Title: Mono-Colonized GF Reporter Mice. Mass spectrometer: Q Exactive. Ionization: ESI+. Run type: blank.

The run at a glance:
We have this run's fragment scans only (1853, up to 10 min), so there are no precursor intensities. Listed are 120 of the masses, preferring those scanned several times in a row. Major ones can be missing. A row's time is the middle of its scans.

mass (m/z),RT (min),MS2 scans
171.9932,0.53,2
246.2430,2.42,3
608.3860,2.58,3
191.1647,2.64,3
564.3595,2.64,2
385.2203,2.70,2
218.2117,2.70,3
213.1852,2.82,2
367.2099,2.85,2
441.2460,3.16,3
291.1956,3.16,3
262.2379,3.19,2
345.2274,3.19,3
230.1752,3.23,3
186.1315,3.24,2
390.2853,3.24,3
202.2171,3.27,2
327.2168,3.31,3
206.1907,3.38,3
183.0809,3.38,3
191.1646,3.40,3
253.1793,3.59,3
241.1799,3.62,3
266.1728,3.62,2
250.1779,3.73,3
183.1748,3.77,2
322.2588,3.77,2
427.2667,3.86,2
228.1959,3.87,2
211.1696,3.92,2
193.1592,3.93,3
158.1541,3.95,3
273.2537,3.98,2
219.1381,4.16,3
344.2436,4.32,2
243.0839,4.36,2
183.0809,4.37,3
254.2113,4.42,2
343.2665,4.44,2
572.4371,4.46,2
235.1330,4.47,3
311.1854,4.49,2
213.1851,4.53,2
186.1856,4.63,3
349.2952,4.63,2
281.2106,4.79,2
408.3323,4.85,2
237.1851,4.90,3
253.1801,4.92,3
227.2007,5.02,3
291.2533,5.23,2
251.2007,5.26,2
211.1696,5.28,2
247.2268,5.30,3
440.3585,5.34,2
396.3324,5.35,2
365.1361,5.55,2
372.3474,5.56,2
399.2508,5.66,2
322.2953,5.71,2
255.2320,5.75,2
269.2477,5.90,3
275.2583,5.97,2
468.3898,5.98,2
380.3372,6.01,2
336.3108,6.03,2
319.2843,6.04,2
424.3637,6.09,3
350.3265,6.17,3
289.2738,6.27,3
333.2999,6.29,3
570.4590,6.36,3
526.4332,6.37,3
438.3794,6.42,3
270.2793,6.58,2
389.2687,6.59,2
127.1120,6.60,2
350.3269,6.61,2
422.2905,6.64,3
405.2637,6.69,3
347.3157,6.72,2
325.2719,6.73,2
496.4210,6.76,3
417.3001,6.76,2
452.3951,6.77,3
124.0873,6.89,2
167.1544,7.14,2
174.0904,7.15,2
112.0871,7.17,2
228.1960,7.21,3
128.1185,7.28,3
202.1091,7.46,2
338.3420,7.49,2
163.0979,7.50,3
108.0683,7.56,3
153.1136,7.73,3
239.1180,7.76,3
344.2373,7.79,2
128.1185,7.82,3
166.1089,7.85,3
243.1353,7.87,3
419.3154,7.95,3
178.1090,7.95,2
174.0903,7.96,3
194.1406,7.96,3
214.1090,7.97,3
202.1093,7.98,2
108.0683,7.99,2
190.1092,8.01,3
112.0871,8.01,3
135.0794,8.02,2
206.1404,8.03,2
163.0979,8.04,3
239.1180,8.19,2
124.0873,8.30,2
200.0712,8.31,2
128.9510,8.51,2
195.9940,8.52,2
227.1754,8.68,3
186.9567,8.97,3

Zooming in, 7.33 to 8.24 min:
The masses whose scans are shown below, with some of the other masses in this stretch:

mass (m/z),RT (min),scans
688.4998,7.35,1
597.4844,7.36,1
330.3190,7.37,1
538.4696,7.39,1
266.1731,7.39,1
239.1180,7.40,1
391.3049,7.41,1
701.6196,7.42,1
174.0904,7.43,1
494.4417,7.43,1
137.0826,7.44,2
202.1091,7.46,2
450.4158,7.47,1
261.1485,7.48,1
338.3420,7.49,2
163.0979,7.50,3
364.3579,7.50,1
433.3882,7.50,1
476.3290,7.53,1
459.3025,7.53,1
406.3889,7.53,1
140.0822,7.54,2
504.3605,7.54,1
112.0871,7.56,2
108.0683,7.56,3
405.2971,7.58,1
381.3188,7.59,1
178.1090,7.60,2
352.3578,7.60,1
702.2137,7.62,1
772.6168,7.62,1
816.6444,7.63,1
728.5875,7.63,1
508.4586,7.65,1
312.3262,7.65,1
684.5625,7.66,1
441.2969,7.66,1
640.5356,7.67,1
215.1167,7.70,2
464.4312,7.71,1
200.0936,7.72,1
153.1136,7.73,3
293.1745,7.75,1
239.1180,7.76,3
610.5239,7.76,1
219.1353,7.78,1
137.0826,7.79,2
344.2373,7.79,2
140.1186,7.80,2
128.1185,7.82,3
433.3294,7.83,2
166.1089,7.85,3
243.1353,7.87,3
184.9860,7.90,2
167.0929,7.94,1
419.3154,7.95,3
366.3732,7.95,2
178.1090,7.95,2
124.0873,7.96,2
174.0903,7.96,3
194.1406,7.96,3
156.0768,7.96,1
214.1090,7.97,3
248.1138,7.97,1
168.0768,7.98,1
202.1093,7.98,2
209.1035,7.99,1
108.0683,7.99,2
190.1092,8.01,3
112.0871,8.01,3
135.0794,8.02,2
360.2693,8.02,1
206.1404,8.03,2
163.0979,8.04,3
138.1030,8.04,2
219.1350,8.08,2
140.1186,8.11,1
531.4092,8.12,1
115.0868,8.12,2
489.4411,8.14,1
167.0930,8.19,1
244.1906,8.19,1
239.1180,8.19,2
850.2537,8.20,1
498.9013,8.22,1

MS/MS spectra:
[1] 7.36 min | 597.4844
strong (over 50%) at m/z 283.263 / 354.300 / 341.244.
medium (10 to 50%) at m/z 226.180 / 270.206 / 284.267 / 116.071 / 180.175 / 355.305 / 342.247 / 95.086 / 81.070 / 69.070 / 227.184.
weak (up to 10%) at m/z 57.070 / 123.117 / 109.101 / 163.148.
Tentative formulas, best first: C34H65N2O6+ 0.78. Under C34H65N2O6+: assigned ions: 354.300 C21H40NO3+, 341.244 C18H33N2O4+, 283.263 C18H35O2+, 270.206 C15H28NO3+, 226.180 C13H24NO2+, 180.175 C12H22N+, 163.148 C12H19+, 123.117 C9H15+, 116.071 C5H10NO2+, 109.101 C8H13+, 95.086 C7H11+, 81.070 C6H9+, 69.070 C5H9+, 57.070 C4H9+.

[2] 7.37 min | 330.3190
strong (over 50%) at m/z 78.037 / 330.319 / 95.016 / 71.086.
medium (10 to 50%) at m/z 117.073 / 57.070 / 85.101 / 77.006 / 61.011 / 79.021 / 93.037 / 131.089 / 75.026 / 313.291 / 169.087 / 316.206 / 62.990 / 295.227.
By mass alone: 85.101 C6H13+, 71.086 C5H11+, 57.070 C4H9+.

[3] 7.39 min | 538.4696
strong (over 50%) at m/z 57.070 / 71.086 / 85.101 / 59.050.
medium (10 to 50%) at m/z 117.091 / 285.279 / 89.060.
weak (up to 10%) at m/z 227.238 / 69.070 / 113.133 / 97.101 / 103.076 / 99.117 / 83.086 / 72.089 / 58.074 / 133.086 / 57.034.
C29H64NO7+; most likely C29H60O7 as [M+NH4]+. No structure assigned. (p = 0.90). Class: Organooxygen compounds.
Peak formulas, by exact mass:
- 285.279 C18H37O2+
- 227.238 C15H31O+
- 117.091 C6H13O2+
- 113.133 C8H17+
- 103.076 C5H11O2+
- 99.117 C7H15+
- 97.101 C7H13+
- 85.101 C6H13+
- 83.086 C6H11+
- 71.086 C5H11+
- 69.070 C5H9+
- 59.050 C3H7O+
- 57.070 C4H9+
Possible structures for C29H60O7 [M+NH4]+ (probability):
- CCCCCCCCCCCCCOCC(C)OCC(C)OCC(C)OCC(C)OCCOCCO 0.25
- CCCCCCCCCCCCCCOCC(C)OCC(C)OCC(C)OCCOCCOCCO 0.04
- CCCCCCCCCCCCCCCOCC(C)OCC(C)OCCOCCOCCOCCO 0.03
- something else 0.68

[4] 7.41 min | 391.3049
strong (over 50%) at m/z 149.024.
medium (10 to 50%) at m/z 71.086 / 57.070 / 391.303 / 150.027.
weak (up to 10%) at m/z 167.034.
By mass alone: 71.086 C5H11+, 57.070 C4H9+.

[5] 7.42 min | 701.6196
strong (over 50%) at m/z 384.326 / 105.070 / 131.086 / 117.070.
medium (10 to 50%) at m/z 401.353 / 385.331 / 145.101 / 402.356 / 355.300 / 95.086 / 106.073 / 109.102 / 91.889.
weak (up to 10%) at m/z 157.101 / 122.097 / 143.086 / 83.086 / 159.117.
Tentative formulas, best first: C44H81N2O4+ 0.51. Under C44H81N2O4+: fragments: 401.353 C26H45N2O+, 384.326 C26H42NO+, 355.300 C25H39O+, 159.117 C12H15+, 157.101 C12H13+, 145.101 C11H13+, 143.086 C11H11+, 131.086 C10H11+, 122.097 C8H12N+, 117.070 C9H9+, 109.102 C8H13+, 105.070 C8H9+, 95.086 C7H11+, 83.086 C6H11+.

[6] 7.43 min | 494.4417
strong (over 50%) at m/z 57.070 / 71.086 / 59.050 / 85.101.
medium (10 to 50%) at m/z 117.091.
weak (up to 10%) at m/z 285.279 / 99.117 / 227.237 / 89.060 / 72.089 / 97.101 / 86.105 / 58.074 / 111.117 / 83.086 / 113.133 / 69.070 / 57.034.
C27H60NO6+; most likely C27H56O6 as [M+NH4]+. No structure assigned. (p = 0.99). Class: Organooxygen compounds.
Peak formulas, by exact mass:
- 227.237 C15H31O+
- 117.091 C6H13O2+
- 99.117 C7H15+
- 97.101 C7H13+
- 85.101 C6H13+
- 71.086 C5H11+
- 59.050 C3H7O+
- 57.070 C4H9+
Possible structures for C27H56O6 [M+NH4]+ (probability):
- CCCCCCCCCCCCOCC(C)OCC(C)OCC(C)OCC(C)OCC(C)O (in silico) 0.19
- CCCCCCCCCCCCOC(C)COC(C)COC(C)COC(C)COC(C)CO 0.12
- something else 0.69

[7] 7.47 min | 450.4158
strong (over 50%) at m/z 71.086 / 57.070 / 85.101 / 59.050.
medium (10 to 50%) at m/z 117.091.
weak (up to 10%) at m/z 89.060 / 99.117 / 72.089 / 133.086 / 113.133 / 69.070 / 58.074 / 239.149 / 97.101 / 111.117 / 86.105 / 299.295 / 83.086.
C25H56NO5+; most likely C25H52O5 as [M+NH4]+. No structure assigned. (p = 0.93).
Peak formulas, by exact mass:
- 117.091 C6H13O2+
- 113.133 C8H17+
- 111.117 C8H15+
- 99.117 C7H15+
- 97.101 C7H13+
- 85.101 C6H13+
- 71.086 C5H11+
- 69.070 C5H9+
- 59.050 C3H7O+
- 57.070 C4H9+
Possible structures for C25H52O5 [M+NH4]+ (probability):
- CCCCCCCCCCCCCOCC(C)OCC(C)OCC(C)OCC(C)O (in silico) 0.19
- something else 0.81

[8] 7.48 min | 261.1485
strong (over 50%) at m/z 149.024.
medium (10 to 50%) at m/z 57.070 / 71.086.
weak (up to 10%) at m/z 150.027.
Ion formula C16H21O3+; adduct and structure open. (p = 1.00). Class: Benzene and substituted derivatives.
Peak formulas, by exact mass:
- 149.024 C8H5O3+
- 71.086 C5H11+
- 57.070 C4H9+

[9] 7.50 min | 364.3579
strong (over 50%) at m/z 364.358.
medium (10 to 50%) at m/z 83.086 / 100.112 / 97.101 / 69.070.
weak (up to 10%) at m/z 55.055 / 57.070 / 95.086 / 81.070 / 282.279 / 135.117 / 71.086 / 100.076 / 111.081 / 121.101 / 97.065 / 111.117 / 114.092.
C24H46NO+; most likely C24H45NO as [M+H]+. No structure assigned. (p = 0.71).
Peak formulas, by exact mass:
- 364.358 C24H46NO+ precursor
- 282.279 C18H36NO+ loss of C6H10
- 135.117 C10H15+
- 114.092 C6H12NO+
- 111.117 C8H15+
- 111.081 C7H11O+
- 100.112 C6H14N+
- 100.076 C5H10NO+
- 97.101 C7H13+
- 97.065 C6H9O+
- 95.086 C7H11+
- 83.086 C6H11+
- 81.070 C6H9+
- 71.086 C5H11+
- 69.070 C5H9+
- 57.070 C4H9+
- 55.055 C4H7+

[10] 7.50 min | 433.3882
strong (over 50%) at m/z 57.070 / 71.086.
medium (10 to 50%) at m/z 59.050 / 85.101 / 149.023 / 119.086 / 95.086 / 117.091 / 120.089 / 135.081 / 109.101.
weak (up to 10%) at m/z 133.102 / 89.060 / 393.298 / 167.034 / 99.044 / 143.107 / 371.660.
Appears at about the same time as scan 7, and the two masses fit one molecule, C25H52O5, as [M+NH4]+ there and [M+H]+ here. So this ion is probably C25H53O5+.
Peak formulas, by exact mass:
- 143.107 C8H15O2+
- 135.081 C9H11O+
- 133.102 C10H13+
- 119.086 C9H11+
- 117.091 C6H13O2+
- 109.101 C8H13+
- 99.044 C5H7O2+
- 95.086 C7H11+
- 85.101 C6H13+
- 71.086 C5H11+
- 59.050 C3H7O+
- 57.070 C4H9+
Possible structures for C25H52O5 [M+H]+ (probability):
- CCCCCCCCCCCCCOCC(C)OCC(C)OCC(C)OCC(C)O (in silico) 0.16
- something else 0.84

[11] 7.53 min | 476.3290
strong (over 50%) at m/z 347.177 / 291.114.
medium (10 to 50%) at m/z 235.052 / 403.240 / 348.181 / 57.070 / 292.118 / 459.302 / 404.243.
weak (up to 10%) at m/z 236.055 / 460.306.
[M+NH4]+ of C28H43O3P; best candidate, uncertain: bis(2,4-ditert-butylphenyl) hydrogen phosphite, CC(C)(C)c1ccc(OP(O)Oc2ccc(C(C)(C)C)cc2C(C)(C)C)c(C(C)(C)C)c1. (p = 0.59). Class: Benzene and substituted derivatives.
Peak formulas, by exact mass:
- 459.302 C28H44O3P+ loss of NH3
- 403.240 C24H36O3P+ loss of C4H11N
- 347.177 C20H28O3P+
- 291.114 C16H20O3P+
- 235.052 C12H12O3P+
- 57.070 C4H9+
Possible structures for C28H43O3P [M+NH4]+ (probability):
- bis(2,4-ditert-butylphenyl) hydrogen phosphite, CC(C)(C)c1ccc(OP(O)Oc2ccc(C(C)(C)C)cc2C(C)(C)C)c(C(C)(C)C)c1 0.59
- something else 0.41

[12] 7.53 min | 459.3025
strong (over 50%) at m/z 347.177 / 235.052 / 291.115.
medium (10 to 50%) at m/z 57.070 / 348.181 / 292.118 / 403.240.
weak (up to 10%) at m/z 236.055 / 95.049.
Elutes with scan 11, and the two masses fit one molecule, C28H43O3P, as [M+NH4]+ there and [M+H]+ here. So this ion is probably C28H44O3P+.
Peak formulas, by exact mass:
- 403.240 C24H36O3P+ loss of C4H8
- 347.177 C20H28O3P+
- 291.115 C16H20O3P+
- 235.052 C12H12O3P+
- 57.070 C4H9+
Possible structures for C28H43O3P [M+H]+ (probability):
- bis(2,4-ditert-butylphenyl) hydrogen phosphite, CC(C)(C)c1ccc(OP(O)Oc2ccc(C(C)(C)C)cc2C(C)(C)C)c(C(C)(C)C)c1 0.49
- bis(3,5-ditert-butylphenyl) hydrogen phosphite, CC(C)(C)c1cc(OP(O)Oc2cc(C(C)(C)C)cc(C(C)(C)C)c2)cc(C(C)(C)C)c1 0.03
- bis(3,4-ditert-butylphenyl) hydrogen phosphite, CC(C)(C)c1ccc(OP(O)Oc2ccc(C(C)(C)C)c(C(C)(C)C)c2)cc1C(C)(C)C 0.03
- something else 0.45

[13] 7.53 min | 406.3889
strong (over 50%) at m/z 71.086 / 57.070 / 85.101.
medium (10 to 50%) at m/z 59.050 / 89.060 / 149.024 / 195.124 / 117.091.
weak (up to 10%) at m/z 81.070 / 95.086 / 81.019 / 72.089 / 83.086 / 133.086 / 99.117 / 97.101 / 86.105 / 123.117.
C23H52NO4+; most likely C23H48O4 as [M+NH4]+. No structure assigned. (p = 0.94).
Peak formulas, by exact mass:
- 123.117 C9H15+
- 117.091 C6H13O2+
- 99.117 C7H15+
- 97.101 C7H13+
- 95.086 C7H11+
- 85.101 C6H13+
- 83.086 C6H11+
- 81.070 C6H9+
- 71.086 C5H11+
- 59.050 C3H7O+
- 57.070 C4H9+
Possible structures for C23H48O4 [M+NH4]+ (probability):
- CCCCCCCCCCCCCCOCC(C)OCC(C)OCC(C)O 0.48
- 2-[2-(2-tetradecoxypropoxy)propoxy]propan-1-ol, CCCCCCCCCCCCCCOC(C)COC(C)COC(C)CO 0.04
- something else 0.48

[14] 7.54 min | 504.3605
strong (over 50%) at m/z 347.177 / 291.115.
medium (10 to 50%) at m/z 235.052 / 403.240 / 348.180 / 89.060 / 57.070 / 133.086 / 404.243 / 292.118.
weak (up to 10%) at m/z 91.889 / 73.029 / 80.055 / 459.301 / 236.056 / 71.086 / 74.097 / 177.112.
By mass alone: 133.086 C6H13O3+, 89.060 C4H9O2+, 73.029 C3H5O2+, 57.070 C4H9+.

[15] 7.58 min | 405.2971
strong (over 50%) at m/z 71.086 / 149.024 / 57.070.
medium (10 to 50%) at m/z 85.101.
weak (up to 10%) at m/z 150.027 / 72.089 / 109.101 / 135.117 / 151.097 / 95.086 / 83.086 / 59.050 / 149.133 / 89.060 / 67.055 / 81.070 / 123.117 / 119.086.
By mass alone: 151.097 C6H15O4+, 135.117 C10H15+, 109.101 C8H13+, 95.086 C7H11+, 85.101 C6H13+, 83.086 C6H11+, 71.086 C5H11+, 57.070 C4H9+.

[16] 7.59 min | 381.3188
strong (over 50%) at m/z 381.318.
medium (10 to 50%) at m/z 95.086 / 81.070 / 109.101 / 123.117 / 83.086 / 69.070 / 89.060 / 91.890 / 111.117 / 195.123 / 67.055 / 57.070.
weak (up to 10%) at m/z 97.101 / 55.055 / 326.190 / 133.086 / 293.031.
By mass alone: 133.086 C6H13O3+, 123.117 C9H15+, 111.117 C8H15+, 109.101 C8H13+, 97.101 C7H13+, 95.086 C7H11+, 89.060 C4H9O2+, 83.086 C6H11+, 81.070 C6H9+, 69.070 C5H9+, 67.055 C5H7+, 57.070 C4H9+, 55.055 C4H7+.

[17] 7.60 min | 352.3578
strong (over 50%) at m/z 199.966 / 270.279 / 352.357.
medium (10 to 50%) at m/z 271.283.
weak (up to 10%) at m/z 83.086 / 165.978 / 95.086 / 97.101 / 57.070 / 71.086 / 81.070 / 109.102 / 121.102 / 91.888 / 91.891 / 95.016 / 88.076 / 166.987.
Ion formula probably C23H46NO+.

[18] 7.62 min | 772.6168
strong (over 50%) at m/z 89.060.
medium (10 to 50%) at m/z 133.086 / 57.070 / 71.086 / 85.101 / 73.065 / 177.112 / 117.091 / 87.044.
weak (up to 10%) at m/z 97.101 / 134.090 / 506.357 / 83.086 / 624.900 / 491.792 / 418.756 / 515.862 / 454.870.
Tentatively CCCCCCCCCCCCCCCCCCOCCOCCOCCOCCOCCOCCOCCOCCOCCOCCOCCO or a related isomer (C40H82O12, [M+NH4]+). (p = 0.57). Class: Organooxygen compounds.
Peak formulas, by exact mass:
- 177.112 C8H17O4+
- 133.086 C6H13O3+
- 117.091 C6H13O2+
- 97.101 C7H13+
- 89.060 C4H9O2+
- 87.044 C4H7O2+
- 85.101 C6H13+
- 83.086 C6H11+
- 73.065 C4H9O+
- 71.086 C5H11+
- 57.070 C4H9+

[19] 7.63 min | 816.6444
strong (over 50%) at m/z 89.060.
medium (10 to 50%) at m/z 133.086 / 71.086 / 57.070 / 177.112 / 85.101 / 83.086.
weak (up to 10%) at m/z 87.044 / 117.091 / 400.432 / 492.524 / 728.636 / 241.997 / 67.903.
C42H90NO13+; most likely C42H86O13 as [M+NH4]+. No structure assigned. (p = 0.96). Class: Organooxygen compounds.
Peak formulas, by exact mass:
- 177.112 C8H17O4+
- 133.086 C6H13O3+
- 117.091 C6H13O2+
- 89.060 C4H9O2+
- 87.044 C4H7O2+
- 85.101 C6H13+
- 83.086 C6H11+
- 71.086 C5H11+
- 57.070 C4H9+
Possible structures for C42H86O13 [M+NH4]+ (probability):
- CCCCCCCCCCCCCCCCCCOCCOCCOCCOCCOCCOCCOCCOCCOCCOCCOCCOCCO 0.49
- something else 0.51

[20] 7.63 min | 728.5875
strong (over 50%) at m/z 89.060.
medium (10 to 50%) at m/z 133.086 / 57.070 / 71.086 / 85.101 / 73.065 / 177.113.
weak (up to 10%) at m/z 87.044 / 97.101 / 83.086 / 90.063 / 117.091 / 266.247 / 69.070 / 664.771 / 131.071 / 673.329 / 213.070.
Tentatively CCCCCCCCCCCCCCCCCCOCCOCCOCCOCCOCCOCCOCCOCCOCCOCCO or a related isomer (C38H78O11, [M+NH4]+). (p = 0.69). Class: Organooxygen compounds.
Peak formulas, by exact mass:
- 117.091 C6H13O2+
- 97.101 C7H13+
- 87.044 C4H7O2+
- 85.101 C6H13+
- 83.086 C6H11+
- 73.065 C4H9O+
- 71.086 C5H11+
- 57.070 C4H9+

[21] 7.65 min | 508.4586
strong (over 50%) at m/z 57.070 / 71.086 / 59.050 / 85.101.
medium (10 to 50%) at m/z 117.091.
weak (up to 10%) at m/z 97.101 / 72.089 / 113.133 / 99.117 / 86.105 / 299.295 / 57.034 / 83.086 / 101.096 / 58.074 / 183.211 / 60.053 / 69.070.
C28H62NO6+; most likely C28H58O6 as [M+NH4]+. No structure assigned. (p = 0.92).
Peak formulas, by exact mass:
- 183.211 C13H27+
- 117.091 C6H13O2+
- 113.133 C8H17+
- 101.096 C6H13O+
- 99.117 C7H15+
- 97.101 C7H13+
- 85.101 C6H13+
- 83.086 C6H11+
- 71.086 C5H11+
- 59.050 C3H7O+
- 57.070 C4H9+
- 57.034 C3H5O+
Possible structures for C28H58O6 [M+NH4]+ (probability):
- CCCCCCCCCCCCCOCC(C)OCC(C)OCC(C)OCC(C)OCC(C)O (in silico) 0.09
- CCCCCCCCCCCCCCCCOCC(C)OCC(C)OCCOCCOCCO (in silico) 0.04
- something else 0.87

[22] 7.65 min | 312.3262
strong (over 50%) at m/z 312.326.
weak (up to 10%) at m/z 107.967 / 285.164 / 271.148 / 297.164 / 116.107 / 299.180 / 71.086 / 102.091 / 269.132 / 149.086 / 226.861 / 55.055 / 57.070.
Ion formula probably C20H42NO+.

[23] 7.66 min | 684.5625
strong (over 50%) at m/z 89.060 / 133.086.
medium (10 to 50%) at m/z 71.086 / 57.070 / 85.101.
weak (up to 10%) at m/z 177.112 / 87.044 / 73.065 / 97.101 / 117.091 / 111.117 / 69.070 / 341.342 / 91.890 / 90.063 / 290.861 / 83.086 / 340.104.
Tentatively CCCCCCCCCCCCCCCCCCOCCOCCOCCOCCOCCOCCOCCOCCOCCO or a related isomer (C36H74O10, [M+NH4]+). (p = 0.53). Class: Organooxygen compounds.
Peak formulas, by exact mass:
- 117.091 C6H13O2+
- 111.117 C8H15+
- 97.101 C7H13+
- 87.044 C4H7O2+
- 85.101 C6H13+
- 73.065 C4H9O+
- 71.086 C5H11+
- 57.070 C4H9+

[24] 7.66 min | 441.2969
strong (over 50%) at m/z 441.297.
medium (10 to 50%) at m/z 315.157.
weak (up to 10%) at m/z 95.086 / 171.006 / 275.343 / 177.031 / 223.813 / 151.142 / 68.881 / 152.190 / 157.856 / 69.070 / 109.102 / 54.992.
C26H42NaO4+; most likely C26H42O4 as [M+Na]+. No structure assigned. (p = 0.82). Class: Benzene and substituted derivatives. This ion alone may not settle the call.
Peak formulas, by exact mass:
- 441.297 C26H42NaO4+ precursor
- 315.157 C17H24NaO4+
- 109.102 C8H13+
- 95.086 C7H11+
- 69.070 C5H9+

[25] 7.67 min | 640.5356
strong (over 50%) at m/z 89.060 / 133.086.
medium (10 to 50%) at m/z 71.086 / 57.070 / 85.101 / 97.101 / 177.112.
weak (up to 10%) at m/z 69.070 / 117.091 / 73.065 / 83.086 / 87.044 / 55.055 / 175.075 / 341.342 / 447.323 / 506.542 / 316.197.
Tentatively CCCCCCCCCCCCCCCCCCOCCOCCOCCOCCOCCOCCOCCOCCO or a related isomer (C34H70O9, [M+NH4]+). (p = 0.61). Class: Organooxygen compounds.
Peak formulas, by exact mass:
- 341.342 C22H45O2+
- 175.075 C11H11O2+
- 117.091 C6H13O2+
- 97.101 C7H13+
- 87.044 C4H7O2+
- 85.101 C6H13+
- 83.086 C6H11+
- 73.065 C4H9O+
- 71.086 C5H11+
- 69.070 C5H9+
- 57.070 C4H9+
- 55.055 C4H7+

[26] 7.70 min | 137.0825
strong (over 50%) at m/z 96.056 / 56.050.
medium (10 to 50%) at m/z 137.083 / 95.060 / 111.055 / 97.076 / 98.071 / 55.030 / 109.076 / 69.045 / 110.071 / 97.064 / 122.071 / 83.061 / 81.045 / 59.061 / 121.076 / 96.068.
Ion formula C6H9N4+; adduct and structure open. (p = 0.96).
Peak formulas, by exact mass:
- 137.083 C6H9N4+ precursor
- 110.071 C5H8N3+ loss of HCN
- 98.071 C4H8N3+ loss of C2HN
- 97.076 C5H9N2+ loss of CN2
- 96.056 C4H6N3+ loss of C2H3N
- 95.060 C5H7N2+ loss of CH2N2
- 83.061 C4H7N2+ loss of C2H2N2
- 81.045 C4H5N2+ loss of C2H4N2
- 69.045 C3H5N2+ loss of C3H4N2
- 59.061 C2H7N2+ loss of C4H2N2
- 56.050 C3H6N+ loss of C3H3N3
- 55.030 C2H3N2+ loss of C4H6N2

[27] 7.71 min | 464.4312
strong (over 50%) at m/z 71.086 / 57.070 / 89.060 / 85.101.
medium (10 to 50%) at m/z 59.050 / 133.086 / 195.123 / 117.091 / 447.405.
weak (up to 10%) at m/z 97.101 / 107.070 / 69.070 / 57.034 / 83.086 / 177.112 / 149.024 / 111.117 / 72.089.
Tentatively 2-[2-[2-(2-octadecoxyethoxy)ethoxy]ethoxy]ethanol, CCCCCCCCCCCCCCCCCCOCCOCCOCCOCCO or a related isomer (C26H54O5, [M+NH4]+). (p = 0.52). Class: Organooxygen compounds.
Peak formulas, by exact mass:
- 447.405 C26H55O5+ loss of NH3
- 195.123 C8H19O5+
- 117.091 C6H13O2+
- 111.117 C8H15+
- 107.070 C4H11O3+
- 97.101 C7H13+
- 85.101 C6H13+
- 83.086 C6H11+
- 71.086 C5H11+
- 69.070 C5H9+
- 59.050 C3H7O+
- 57.070 C4H9+
- 57.034 C3H5O+
Possible structures for C26H54O5 [M+NH4]+ (probability):
- 2-[2-[2-(2-octadecoxyethoxy)ethoxy]ethoxy]ethanol, CCCCCCCCCCCCCCCCCCOCCOCCOCCOCCO 0.42
- something else 0.58

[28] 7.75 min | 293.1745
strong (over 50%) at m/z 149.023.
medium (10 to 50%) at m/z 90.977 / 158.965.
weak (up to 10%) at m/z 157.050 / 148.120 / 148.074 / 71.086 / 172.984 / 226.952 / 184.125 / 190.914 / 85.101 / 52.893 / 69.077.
C17H25O4+; most likely C17H24O4 as [M+H]+. No structure assigned. (p = 0.75). Class: Benzene and substituted derivatives.
Peak formulas, by exact mass:
- 157.050 C7H9O4+
- 149.023 C8H5O3+
- 85.101 C6H13+
- 71.086 C5H11+
Possible structures for C17H24O4 [M+H]+ (probability):
- monoisononyl phthalate, CC(C)CCCCCCOC(=O)c1ccccc1C(=O)O 0.07
- 2-nonoxycarbonylbenzoic acid, CCCCCCCCCOC(=O)c1ccccc1C(=O)O 0.06
- something else 0.87

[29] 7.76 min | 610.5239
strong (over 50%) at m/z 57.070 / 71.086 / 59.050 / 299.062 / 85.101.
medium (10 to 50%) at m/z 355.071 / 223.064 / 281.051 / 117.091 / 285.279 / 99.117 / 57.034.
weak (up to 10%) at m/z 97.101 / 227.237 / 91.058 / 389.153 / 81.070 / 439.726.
By mass alone: 117.091 C6H13O2+, 99.117 C7H15+, 97.101 C7H13+, 85.101 C6H13+, 81.070 C6H9+, 71.086 C5H11+, 59.050 C3H7O+, 57.070 C4H9+, 57.034 C3H5O+.

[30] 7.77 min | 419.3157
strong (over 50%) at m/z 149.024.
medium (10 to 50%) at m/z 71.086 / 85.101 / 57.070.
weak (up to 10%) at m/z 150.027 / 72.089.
C26H43O4+ fits the precursor's mass; [M+H]+ of C26H42O4. Structure not assigned.
Peak formulas, by exact mass:
- 149.024 C8H5O3+
- 85.101 C6H13+
- 71.086 C5H11+
- 57.070 C4H9+

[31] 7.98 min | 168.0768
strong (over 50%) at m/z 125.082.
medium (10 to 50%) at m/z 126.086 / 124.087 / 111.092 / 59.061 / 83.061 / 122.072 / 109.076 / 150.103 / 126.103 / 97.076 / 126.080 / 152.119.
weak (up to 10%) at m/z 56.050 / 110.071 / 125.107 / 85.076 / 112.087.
Ion formula probably C7H10N3O2+. Much of the strong signal is not assigned to this ion.

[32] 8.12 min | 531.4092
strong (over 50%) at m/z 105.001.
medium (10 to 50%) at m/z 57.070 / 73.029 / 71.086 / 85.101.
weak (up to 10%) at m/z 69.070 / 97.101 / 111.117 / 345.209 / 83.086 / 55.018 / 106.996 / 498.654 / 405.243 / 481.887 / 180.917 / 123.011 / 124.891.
Likely CCCCCCCCCCCCOC(=O)CCSCCC(=O)OCCCCCCC(O)CCCCC or a close isomer (C30H58O5S, [M+H]+). (p = 0.86). Class: Carboxylic acids and derivatives.
Peak formulas, by exact mass:
- 345.209 C18H33O4S+
- 111.117 C8H15+
- 105.001 C3H5O2S+
- 97.101 C7H13+
- 85.101 C6H13+
- 83.086 C6H11+
- 73.029 C3H5O2+
- 71.086 C5H11+
- 69.070 C5H9+
- 57.070 C4H9+

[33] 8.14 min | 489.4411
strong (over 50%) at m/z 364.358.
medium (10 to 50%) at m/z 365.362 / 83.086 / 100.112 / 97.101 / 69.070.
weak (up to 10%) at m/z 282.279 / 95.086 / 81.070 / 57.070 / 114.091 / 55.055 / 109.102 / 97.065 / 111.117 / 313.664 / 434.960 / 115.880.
Ion formula probably C31H57N2O2+. (p = 0.80).
Peak formulas, by exact mass:
- 364.358 C24H46NO+
- 282.279 C18H36NO+
- 114.091 C6H12NO+
- 111.117 C8H15+
- 109.102 C8H13+
- 100.112 C6H14N+
- 97.101 C7H13+
- 97.065 C6H9O+
- 95.086 C7H11+
- 83.086 C6H11+
- 81.070 C6H9+
- 69.070 C5H9+
- 57.070 C4H9+
- 55.055 C4H7+

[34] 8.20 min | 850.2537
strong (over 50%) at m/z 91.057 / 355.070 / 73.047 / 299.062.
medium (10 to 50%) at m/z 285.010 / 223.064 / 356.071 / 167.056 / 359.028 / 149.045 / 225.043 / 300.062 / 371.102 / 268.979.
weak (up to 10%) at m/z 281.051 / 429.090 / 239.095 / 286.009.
Likely siloxane background ion. (p = 0.95)

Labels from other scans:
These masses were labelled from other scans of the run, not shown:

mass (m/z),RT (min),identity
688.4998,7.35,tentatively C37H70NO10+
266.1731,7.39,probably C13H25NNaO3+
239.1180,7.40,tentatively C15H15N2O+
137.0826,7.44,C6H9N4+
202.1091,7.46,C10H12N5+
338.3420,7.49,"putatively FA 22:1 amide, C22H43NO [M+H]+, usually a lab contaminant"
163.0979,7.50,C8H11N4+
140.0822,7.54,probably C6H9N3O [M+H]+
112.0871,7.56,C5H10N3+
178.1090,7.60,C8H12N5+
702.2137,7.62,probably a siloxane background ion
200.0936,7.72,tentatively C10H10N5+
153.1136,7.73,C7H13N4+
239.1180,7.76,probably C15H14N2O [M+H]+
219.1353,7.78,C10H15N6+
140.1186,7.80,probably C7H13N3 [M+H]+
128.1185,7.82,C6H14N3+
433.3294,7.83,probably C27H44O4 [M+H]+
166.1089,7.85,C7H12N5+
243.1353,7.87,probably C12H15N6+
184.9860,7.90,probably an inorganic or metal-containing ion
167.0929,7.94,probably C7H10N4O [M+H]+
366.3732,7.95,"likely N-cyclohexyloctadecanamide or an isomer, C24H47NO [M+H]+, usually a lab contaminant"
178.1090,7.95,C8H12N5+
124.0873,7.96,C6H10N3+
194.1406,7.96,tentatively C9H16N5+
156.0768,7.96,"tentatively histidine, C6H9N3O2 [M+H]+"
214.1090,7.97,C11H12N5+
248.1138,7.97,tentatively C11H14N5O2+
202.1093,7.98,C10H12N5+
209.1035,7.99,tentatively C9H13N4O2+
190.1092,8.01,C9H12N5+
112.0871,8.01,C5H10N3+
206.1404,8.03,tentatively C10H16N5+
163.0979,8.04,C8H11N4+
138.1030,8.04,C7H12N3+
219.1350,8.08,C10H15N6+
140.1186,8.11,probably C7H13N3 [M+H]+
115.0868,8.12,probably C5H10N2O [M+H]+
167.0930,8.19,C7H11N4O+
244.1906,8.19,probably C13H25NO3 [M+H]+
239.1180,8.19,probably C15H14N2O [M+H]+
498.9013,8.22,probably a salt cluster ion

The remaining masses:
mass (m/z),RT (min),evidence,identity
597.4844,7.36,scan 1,unassigned
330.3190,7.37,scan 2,unassigned
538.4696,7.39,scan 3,"probably C29H60O7 [M+NH4]+, in a PEG-type series, so probably a contaminant"
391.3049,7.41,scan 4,unassigned
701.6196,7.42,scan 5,unassigned
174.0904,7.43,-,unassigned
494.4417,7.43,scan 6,"probably C27H56O6 [M+NH4]+, in a PEG-type series, so probably a contaminant"
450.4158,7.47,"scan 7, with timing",probably [M+NH4]+ of the molecule that gives 433.3882 (C25H52O5)
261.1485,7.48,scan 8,C16H21O3+
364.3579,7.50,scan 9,probably C24H45NO [M+H]+
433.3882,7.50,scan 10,probably C25H52O5 [M+H]+
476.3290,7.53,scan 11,"tentatively bis(2,4-ditert-butylphenyl) hydrogen phosphite, C28H43O3P [M+NH4]+, usually a lab contaminant"
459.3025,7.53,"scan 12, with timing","probably [M+H]+ of the molecule that gives 476.3290 (C28H43O3P), usually a lab contaminant"
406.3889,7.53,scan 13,"probably C23H48O4 [M+NH4]+, in a PEG-type series, so probably a contaminant"
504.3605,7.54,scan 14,unassigned
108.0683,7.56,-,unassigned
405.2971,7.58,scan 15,unassigned
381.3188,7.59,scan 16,unassigned
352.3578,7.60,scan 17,tentatively C23H46NO+
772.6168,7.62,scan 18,"tentatively CCCCCCCCCCCCCCCCCCOCCOCCOCCOCCOCCOCCOCCOCCOCCOCCOCCO or an isomer, C40H82O12 [M+NH4]+, usually a lab contaminant"
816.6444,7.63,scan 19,probably C42H86O13 [M+NH4]+
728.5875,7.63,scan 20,"tentatively CCCCCCCCCCCCCCCCCCOCCOCCOCCOCCOCCOCCOCCOCCOCCOCCO or an isomer, C38H78O11 [M+NH4]+, usually a lab contaminant"
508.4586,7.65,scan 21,probably C28H58O6 [M+NH4]+
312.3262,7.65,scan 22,tentatively C20H42NO+
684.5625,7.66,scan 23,"tentatively CCCCCCCCCCCCCCCCCCOCCOCCOCCOCCOCCOCCOCCOCCOCCO or an isomer, C36H74O10 [M+NH4]+, usually a lab contaminant"
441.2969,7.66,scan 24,probably C26H42O4 [M+Na]+
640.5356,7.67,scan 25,"tentatively CCCCCCCCCCCCCCCCCCOCCOCCOCCOCCOCCOCCOCCOCCO or an isomer, C34H70O9 [M+NH4]+, usually a lab contaminant"
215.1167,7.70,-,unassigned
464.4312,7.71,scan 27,"tentatively 2-[2-[2-(2-octadecoxyethoxy)ethoxy]ethoxy]ethanol or an isomer, C26H54O5 [M+NH4]+, usually a lab contaminant"
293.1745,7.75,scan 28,probably C17H24O4 [M+H]+
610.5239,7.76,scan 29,unassigned
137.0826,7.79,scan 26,C6H9N4+
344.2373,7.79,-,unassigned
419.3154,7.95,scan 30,probably C26H42O4 [M+H]+
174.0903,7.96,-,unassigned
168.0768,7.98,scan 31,tentatively C7H10N3O2+ (the spectrum may be mixed)
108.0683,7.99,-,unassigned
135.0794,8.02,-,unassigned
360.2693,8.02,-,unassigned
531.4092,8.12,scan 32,"likely CCCCCCCCCCCCOC(=O)CCSCCC(=O)OCCCCCCC(O)CCCCC or an isomer, C30H58O5S [M+H]+, usually a lab contaminant"
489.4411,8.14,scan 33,tentatively C31H57N2O2+
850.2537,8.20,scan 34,probably a siloxane background ion

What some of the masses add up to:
- At 7.50 min, 2 masses probably come from one molecule, C25H52O5: 433.3882 [M+H]+ and 450.4158 [M+NH4]+.
- At 7.53 min, 2 masses probably come from one molecule, tentatively bis(2,4-ditert-butylphenyl) hydrogen phosphite (C28H43O3P), usually a lab contaminant: 476.3290 [M+NH4]+ and 459.3025 [M+H]+.